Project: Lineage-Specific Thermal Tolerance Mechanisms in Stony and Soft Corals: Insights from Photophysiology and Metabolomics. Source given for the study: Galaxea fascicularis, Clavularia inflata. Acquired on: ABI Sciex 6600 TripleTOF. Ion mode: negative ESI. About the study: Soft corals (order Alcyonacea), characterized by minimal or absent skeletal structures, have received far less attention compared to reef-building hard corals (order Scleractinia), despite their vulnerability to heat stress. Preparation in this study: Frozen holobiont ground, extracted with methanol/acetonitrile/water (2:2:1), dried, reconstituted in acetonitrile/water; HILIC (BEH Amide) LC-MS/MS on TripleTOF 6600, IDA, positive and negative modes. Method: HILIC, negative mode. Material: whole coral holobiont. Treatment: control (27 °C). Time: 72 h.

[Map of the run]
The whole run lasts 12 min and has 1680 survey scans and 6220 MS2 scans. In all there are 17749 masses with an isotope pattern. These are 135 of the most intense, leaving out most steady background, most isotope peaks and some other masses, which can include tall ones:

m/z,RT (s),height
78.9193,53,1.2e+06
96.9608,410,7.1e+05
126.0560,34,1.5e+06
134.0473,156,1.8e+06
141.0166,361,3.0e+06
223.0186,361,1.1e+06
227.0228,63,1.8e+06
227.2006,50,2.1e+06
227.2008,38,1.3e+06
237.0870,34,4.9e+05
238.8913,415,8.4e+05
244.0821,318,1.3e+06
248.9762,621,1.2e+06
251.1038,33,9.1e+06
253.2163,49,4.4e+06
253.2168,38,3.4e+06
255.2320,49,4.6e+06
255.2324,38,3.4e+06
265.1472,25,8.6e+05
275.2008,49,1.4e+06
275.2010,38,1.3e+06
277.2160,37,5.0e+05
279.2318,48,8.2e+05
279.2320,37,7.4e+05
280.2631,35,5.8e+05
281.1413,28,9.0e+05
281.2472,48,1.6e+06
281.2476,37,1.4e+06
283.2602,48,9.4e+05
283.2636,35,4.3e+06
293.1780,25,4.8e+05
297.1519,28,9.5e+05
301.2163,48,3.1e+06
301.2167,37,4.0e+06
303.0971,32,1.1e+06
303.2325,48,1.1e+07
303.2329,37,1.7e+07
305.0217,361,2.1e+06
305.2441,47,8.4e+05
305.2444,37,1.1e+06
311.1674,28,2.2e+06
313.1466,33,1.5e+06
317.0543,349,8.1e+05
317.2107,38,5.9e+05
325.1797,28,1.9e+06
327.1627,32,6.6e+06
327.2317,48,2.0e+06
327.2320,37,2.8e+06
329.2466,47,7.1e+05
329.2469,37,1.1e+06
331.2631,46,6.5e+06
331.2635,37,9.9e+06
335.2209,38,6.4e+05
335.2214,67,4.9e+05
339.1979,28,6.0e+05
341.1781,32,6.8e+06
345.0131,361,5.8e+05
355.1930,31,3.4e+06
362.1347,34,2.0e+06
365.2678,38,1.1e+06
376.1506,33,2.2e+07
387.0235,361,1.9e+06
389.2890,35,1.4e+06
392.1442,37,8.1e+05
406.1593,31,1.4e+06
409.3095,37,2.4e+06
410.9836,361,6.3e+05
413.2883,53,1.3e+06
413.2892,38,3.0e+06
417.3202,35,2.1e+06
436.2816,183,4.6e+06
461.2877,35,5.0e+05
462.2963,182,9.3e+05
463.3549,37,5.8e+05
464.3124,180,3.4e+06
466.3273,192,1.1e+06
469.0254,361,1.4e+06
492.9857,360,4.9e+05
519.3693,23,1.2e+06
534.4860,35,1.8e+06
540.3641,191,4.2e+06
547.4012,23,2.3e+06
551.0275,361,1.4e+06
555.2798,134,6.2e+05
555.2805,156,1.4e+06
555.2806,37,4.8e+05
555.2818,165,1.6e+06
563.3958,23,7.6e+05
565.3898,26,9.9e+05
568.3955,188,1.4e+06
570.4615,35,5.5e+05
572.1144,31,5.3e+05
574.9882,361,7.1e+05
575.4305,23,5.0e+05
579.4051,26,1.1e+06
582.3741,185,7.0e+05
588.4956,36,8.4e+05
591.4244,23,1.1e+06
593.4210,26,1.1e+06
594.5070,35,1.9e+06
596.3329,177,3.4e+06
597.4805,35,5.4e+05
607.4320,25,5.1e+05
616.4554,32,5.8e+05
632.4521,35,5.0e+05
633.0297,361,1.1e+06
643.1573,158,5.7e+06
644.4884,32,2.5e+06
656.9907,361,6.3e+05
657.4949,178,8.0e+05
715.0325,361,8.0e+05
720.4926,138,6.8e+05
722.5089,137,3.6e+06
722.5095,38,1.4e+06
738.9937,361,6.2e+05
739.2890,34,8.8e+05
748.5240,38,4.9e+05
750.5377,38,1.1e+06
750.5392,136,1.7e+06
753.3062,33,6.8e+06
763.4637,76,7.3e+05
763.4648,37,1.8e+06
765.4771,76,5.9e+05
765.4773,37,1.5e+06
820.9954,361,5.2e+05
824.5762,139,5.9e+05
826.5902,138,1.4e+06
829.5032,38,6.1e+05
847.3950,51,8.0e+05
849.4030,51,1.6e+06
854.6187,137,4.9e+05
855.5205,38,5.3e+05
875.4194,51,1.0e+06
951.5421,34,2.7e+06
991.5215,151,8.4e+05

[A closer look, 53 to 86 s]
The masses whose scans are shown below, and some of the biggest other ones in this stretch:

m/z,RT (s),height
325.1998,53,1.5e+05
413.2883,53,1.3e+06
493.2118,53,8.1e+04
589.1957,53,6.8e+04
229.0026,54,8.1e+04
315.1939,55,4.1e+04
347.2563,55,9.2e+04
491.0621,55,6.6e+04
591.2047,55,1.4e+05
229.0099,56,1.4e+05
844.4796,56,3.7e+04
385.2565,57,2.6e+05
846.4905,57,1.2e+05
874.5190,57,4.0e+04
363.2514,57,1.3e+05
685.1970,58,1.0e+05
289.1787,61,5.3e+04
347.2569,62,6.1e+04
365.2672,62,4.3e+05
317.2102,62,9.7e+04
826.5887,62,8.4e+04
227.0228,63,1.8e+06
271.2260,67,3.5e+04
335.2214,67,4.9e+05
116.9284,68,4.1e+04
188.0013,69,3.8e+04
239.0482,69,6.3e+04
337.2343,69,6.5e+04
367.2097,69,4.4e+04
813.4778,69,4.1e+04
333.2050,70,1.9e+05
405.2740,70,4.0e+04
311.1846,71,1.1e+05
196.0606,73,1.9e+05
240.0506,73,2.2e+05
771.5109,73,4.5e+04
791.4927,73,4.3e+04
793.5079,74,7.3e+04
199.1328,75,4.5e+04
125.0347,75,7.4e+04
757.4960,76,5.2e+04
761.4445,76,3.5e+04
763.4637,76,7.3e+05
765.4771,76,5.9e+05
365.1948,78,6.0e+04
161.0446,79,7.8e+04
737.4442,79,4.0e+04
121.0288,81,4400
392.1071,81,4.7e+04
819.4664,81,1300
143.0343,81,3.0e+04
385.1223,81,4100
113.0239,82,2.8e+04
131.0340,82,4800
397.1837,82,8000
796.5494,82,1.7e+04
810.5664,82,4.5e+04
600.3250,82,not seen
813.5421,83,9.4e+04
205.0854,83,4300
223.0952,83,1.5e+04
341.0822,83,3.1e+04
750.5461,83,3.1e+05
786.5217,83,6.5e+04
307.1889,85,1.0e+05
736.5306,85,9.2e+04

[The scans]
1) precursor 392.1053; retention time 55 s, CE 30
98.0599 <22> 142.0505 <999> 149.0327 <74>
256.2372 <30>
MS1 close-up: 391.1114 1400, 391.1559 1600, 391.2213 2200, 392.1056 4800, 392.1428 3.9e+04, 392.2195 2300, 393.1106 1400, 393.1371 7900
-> Unknown. The spectrum may be mixed.

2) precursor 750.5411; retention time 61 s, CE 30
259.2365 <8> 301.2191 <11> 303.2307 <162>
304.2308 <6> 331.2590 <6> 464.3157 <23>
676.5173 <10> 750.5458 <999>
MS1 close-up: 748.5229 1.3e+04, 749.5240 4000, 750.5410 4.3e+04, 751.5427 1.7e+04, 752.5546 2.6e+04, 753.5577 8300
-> [M-H]- of PE O-38:5, C43H78NO7P.

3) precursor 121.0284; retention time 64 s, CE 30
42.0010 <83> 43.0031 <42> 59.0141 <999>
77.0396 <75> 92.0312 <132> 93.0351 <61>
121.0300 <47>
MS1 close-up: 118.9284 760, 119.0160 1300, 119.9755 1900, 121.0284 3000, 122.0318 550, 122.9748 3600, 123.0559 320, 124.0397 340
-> C7H5O2-; most likely C7H6O2 as [M-H]-. No structure assigned.

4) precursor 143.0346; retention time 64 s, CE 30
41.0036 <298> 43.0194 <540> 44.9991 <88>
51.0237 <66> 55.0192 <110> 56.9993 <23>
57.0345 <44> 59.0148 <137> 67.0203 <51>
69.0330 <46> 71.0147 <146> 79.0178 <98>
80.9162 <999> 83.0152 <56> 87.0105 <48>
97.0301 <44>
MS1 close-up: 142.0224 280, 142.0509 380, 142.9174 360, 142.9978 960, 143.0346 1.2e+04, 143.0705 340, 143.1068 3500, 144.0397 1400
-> Assigned ions: 71.0147 C3H3O2-, 43.0194 C2H3O-, 41.0036 C2HO-. The ion is C6H7O4-.

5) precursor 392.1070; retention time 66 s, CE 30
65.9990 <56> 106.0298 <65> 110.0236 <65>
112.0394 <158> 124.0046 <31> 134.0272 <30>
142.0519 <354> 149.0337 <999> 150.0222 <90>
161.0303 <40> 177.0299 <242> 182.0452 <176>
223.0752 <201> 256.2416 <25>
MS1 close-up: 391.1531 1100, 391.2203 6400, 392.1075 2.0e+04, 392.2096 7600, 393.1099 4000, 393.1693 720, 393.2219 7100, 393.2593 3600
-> Ranked ion formulas (unconfirmed): C18H22N3O3S2- 0.37.

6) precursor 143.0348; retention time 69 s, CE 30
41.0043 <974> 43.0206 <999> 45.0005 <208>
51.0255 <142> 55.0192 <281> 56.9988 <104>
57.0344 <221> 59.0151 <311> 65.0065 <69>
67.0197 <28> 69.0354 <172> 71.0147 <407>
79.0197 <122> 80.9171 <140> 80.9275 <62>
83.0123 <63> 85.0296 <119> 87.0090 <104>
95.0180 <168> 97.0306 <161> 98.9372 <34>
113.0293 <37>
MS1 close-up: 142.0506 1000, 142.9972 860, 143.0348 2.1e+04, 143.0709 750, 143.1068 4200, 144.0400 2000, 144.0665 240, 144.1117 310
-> Peaks explained: 43.0206 C2H3O-, 41.0043 C2HO-. The ion is C6H7O4-.

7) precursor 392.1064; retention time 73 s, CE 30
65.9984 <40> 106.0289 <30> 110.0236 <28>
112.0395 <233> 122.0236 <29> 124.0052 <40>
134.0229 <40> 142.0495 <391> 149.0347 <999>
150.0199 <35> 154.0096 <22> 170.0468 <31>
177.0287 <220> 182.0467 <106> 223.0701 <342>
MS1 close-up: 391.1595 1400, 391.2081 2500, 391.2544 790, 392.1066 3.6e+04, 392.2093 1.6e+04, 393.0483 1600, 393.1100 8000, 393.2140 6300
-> Ranked ion formulas (unconfirmed): C17H18N3O8- 0.37.

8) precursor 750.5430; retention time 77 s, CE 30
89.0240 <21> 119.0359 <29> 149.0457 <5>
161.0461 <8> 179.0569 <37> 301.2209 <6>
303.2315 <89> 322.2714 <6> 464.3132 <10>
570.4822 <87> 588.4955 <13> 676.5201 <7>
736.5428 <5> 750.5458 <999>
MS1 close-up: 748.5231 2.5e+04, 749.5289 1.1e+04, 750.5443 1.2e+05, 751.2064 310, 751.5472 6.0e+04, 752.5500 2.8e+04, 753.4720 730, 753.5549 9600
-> Neutral losses: C6H10O5 to 588.4955, C6H12O6 to 570.4822. Fragments with one fitting formula: 89.0240 C3H5O3-. Possible markers: 89.0240 (lactate).

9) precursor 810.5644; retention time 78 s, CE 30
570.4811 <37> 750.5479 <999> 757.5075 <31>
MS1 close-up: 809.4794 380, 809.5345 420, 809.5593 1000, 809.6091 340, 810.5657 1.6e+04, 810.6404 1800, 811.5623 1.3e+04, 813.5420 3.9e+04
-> This mass peaks at the same time as that of scan 2, and the two masses fit one molecule, C43H78NO7P, as [M-H]- there and [M+CH3COO]- here. Going by this scan only: Neutral losses: C2H4O2 to 750.5479. C45H80NO11-; most likely C43H77NO9 as [M+CH3COO]-. No structure assigned.

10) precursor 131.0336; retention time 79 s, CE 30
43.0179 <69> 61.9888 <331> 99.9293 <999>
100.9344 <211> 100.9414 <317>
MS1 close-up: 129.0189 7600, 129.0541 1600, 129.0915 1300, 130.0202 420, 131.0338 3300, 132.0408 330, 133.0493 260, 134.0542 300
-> Tentative composition C5H7O4-. Some main peaks are unassigned, so the spectrum may be mixed.

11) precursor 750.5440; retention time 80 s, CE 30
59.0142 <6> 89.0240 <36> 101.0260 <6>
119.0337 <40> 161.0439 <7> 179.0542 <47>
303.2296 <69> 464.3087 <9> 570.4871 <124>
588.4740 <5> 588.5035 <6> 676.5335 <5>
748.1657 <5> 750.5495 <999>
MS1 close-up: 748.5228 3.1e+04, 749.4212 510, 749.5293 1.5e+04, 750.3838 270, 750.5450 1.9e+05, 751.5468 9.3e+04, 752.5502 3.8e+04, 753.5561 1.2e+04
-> Neutral losses: C6H12O6 to 570.4871. Ranked ion formulas (unconfirmed): C43H77NO7P- 0.44.

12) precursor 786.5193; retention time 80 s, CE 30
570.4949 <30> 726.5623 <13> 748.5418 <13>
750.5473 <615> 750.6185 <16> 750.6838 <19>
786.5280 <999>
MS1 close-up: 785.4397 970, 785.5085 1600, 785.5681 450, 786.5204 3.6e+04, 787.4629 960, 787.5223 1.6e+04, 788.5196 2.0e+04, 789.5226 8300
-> This mass peaks at the same time as that of scan 2, and together they fit one molecule, C43H78NO7P, as [M-H]- there and [M+Cl]- here. Without that clue: Neutral losses: HCl to 750.5473. Assigned product ions: 750.5473 C43H76NO9-, 570.4949 C35H69ClNO2-. Tentative composition C43H77ClNO9-.

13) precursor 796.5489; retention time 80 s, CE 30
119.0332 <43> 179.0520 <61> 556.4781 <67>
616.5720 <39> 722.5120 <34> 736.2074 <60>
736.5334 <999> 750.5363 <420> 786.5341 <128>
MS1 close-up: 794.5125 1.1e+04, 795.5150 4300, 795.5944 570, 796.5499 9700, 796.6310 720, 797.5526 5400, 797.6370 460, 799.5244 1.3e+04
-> This mass peaks at the same time as that of scan 2, and together they fit one molecule, C43H78NO7P, as [M-H]- there and [M+HCOO]- here. From this scan alone: Neutral losses: C2H4O2 to 736.5334. Tentative composition C44H78NO11-. This ion alone may not settle the call.

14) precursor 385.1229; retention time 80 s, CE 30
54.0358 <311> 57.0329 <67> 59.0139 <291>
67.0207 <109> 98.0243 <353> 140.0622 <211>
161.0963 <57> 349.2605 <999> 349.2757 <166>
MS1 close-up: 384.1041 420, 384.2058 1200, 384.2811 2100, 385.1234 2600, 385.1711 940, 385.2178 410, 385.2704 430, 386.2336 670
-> Fragments with one fitting formula: 59.0139 C2H3O2-, 57.0329 C3H5O-, 54.0358 C3H4N-.

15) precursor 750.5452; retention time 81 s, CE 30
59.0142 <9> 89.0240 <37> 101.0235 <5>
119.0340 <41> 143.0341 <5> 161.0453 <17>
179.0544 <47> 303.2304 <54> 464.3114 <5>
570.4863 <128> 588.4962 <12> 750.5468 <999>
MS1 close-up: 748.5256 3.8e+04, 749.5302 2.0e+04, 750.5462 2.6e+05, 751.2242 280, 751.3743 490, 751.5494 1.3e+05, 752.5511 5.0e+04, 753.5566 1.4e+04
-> Neutral losses: C6H12O6 to 570.4863. Tentative composition C43H76NO9-. This ion alone may not settle the call.

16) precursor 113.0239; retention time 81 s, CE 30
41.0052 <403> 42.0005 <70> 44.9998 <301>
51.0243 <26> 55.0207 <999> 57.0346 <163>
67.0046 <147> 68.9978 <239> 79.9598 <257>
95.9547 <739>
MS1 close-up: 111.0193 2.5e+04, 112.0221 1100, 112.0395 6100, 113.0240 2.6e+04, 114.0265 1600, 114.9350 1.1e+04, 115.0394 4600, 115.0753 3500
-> The ion is C5H5O3-. This scan alone may not settle the call. Some main peaks are unassigned, so the spectrum may be mixed.

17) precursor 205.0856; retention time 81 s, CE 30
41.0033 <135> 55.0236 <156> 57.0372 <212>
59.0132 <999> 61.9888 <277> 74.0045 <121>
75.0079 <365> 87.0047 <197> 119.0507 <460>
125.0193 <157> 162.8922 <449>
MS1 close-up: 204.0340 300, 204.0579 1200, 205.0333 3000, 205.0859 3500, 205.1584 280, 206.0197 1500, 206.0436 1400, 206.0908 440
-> Fragment formulas: 119.0507 C8H7O-, 75.0079 C2H3O3-, 59.0132 C2H3O2-. Tentative composition C12H13O3-. The spectrum may be mixed.

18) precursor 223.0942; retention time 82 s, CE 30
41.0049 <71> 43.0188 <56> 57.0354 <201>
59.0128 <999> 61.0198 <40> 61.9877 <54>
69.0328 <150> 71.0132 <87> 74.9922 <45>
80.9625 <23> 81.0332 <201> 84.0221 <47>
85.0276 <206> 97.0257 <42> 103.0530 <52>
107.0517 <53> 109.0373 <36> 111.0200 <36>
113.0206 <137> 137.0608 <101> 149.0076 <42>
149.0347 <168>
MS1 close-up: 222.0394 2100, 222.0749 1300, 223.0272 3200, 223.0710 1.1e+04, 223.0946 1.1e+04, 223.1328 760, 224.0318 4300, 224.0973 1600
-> The ion is C12H15O4-.

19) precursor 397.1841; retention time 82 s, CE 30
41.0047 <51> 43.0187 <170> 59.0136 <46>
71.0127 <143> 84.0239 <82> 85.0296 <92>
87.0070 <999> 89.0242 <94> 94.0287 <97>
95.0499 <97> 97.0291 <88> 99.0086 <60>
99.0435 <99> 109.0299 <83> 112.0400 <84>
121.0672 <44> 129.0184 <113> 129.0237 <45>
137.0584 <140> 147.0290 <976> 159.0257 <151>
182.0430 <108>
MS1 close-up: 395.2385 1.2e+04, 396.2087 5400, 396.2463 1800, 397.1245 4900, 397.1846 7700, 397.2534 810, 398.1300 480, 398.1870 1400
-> Tentative composition C20H29O8-. This scan alone may not settle the call.

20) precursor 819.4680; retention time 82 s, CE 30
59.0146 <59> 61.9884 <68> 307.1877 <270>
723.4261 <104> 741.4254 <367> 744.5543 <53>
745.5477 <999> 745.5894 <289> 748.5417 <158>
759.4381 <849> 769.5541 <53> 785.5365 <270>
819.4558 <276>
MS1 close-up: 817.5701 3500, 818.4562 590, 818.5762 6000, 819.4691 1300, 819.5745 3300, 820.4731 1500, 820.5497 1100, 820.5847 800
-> Neutral losses: C6H6 to 741.4254. Fragments with one fitting formula: 59.0146 C2H3O2-. The spectrum may be mixed.

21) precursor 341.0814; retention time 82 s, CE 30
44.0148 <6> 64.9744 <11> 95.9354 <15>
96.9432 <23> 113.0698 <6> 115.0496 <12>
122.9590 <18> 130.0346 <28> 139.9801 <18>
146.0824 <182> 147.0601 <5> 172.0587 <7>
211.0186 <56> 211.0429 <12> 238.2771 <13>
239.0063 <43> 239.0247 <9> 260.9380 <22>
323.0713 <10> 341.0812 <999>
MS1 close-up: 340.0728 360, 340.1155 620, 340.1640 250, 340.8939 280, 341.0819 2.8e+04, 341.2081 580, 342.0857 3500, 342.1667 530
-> C11H21N2O6S2-; most likely C11H22N2O6S2 as [M-H]-. No structure assigned. Likely class: Carboxylic acids and derivatives.
Chance of each structure for C11H22N2O6S2 [M-H]-:
- CC(C)(CO)C(O)C(=O)NCCC(=O)NCCS(=O)(=O)S (in silico): 12%
- other: 88%

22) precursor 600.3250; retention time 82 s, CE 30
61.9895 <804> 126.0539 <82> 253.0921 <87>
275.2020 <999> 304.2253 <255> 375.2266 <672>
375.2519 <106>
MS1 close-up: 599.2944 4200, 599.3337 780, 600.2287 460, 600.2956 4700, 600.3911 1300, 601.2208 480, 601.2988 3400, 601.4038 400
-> Ranked ion formulas (unconfirmed): C30H51NO9P- 0.29.

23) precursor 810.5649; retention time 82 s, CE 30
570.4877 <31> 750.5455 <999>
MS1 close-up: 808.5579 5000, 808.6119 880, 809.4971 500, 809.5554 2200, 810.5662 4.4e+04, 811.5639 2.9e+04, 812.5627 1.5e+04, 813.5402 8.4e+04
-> This mass peaks at the same time as that of scan 2, and the two masses fit one molecule, C43H78NO7P, as [M-H]- there and [M+CH3COO]- here. Going by this scan only: Neutral losses: C2H4O2 to 750.5455. C45H80NO11-; most likely C43H77NO9 as [M+CH3COO]-. No structure assigned.

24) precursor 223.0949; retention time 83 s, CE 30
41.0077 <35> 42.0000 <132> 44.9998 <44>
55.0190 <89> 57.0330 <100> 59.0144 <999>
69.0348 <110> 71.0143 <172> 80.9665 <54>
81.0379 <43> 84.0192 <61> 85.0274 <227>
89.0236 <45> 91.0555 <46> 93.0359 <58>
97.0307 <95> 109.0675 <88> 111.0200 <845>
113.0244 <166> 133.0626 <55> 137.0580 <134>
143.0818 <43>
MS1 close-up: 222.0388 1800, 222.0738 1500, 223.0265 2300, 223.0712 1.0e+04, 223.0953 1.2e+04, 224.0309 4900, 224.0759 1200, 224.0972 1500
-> The ion is C12H15O4-. This scan alone may not settle the call. The spectrum may be mixed.

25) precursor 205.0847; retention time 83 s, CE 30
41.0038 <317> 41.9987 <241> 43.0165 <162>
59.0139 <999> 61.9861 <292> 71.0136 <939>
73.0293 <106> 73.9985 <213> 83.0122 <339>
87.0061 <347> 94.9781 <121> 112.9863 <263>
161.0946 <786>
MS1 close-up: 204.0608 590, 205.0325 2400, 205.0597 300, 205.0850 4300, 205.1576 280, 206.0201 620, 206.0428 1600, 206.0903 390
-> Neutral losses: CO2 to 161.0946. Tentative composition C12H13O3-. This ion alone may not settle the call.

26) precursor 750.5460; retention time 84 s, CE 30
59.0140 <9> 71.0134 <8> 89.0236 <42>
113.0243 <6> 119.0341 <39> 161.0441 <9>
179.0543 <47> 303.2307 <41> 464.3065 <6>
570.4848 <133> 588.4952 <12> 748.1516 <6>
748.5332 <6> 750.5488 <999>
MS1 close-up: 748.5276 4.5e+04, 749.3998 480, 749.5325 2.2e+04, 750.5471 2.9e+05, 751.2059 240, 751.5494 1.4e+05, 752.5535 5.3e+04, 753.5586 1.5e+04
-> Neutral losses: C6H12O6 to 570.4848. Tentative composition C43H76NO9-. This ion alone may not settle the call.

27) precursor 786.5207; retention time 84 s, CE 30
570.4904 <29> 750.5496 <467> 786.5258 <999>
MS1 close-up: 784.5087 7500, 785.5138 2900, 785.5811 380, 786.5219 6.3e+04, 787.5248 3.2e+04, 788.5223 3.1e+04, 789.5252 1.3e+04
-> This mass peaks at the same time as that of scan 2, and the two masses fit one molecule, C43H78NO7P, as [M-H]- there and [M+Cl]- here. From this scan alone: Neutral losses: HCl to 750.5496. Fragments: 750.5496 C43H76NO9-, 570.4904 C37H64NO3-. Tentative composition C43H77ClNO9-.

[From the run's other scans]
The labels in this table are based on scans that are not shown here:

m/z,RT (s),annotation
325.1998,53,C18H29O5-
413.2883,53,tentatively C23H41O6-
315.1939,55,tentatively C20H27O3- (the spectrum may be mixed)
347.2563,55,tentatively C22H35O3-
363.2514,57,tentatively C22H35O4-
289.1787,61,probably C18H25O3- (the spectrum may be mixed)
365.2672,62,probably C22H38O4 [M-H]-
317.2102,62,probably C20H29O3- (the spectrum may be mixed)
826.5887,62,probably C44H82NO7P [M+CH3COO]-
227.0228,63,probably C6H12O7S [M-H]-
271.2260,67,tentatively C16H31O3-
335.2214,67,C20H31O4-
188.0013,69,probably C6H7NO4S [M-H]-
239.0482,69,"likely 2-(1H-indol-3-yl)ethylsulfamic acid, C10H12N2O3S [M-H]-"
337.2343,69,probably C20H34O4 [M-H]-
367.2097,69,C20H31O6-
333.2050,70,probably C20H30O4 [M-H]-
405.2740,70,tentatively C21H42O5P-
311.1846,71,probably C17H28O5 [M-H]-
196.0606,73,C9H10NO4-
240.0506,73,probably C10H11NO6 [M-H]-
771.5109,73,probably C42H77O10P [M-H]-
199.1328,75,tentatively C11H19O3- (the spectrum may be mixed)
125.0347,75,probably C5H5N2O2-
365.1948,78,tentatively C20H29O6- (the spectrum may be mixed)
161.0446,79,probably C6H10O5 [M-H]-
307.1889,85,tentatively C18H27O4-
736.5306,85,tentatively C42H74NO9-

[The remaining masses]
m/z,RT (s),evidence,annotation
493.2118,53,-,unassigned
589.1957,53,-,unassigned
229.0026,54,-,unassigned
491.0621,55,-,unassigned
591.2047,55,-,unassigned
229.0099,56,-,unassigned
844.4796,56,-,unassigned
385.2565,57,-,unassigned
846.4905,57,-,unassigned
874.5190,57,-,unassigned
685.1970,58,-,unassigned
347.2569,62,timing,probably [M-H-H2O]- of the molecule that gives 365.2672 (C22H38O4)
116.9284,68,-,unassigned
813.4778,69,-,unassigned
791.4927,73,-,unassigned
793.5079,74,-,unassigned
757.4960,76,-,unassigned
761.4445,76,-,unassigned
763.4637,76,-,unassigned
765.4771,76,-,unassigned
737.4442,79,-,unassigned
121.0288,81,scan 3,probably C7H6O2 [M-H]-
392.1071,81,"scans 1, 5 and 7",unassigned
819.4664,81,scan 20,unassigned
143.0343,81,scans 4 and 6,C6H7O4-
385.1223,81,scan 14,unassigned
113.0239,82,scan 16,probably C5H5O3- (the spectrum may be mixed)
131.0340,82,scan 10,tentatively C5H7O4- (the spectrum may be mixed)
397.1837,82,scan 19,tentatively C20H29O8-
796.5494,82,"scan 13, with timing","tentatively C44H78NO11-, though it may just be [M+HCOO]- of the molecule that gives 750.5461 (PE O-38:5)"
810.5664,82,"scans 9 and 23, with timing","probably C43H77NO9 [M+CH3COO]-, though it may just be [M+CH3COO]- of the molecule that gives 750.5461 (PE O-38:5)"
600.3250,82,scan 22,unassigned
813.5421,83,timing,probably [M+NO3]- of the molecule that gives 750.5461 (PE O-38:5)
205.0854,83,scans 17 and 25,tentatively C12H13O3- (the spectrum may be mixed)
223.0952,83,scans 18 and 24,C12H15O4-
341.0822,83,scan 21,probably C11H22N2O6S2 [M-H]-
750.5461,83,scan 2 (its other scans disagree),"PE O-38:5, C43H78NO7P [M-H]-"
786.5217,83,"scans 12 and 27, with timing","tentatively C43H77ClNO9-, though it may just be [M+Cl]- of the molecule that gives 750.5461 (PE O-38:5)"

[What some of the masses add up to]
- At 62 s, 2 masses probably come from one molecule, C22H38O4: 365.2672 [M-H]- and 347.2569 [M-H-H2O]-.
- At 83 s, 2 masses probably come from one molecule, PE O-38:5 (C43H78NO7P): 750.5461 [M-H]- and 813.5421 [M+NO3]-.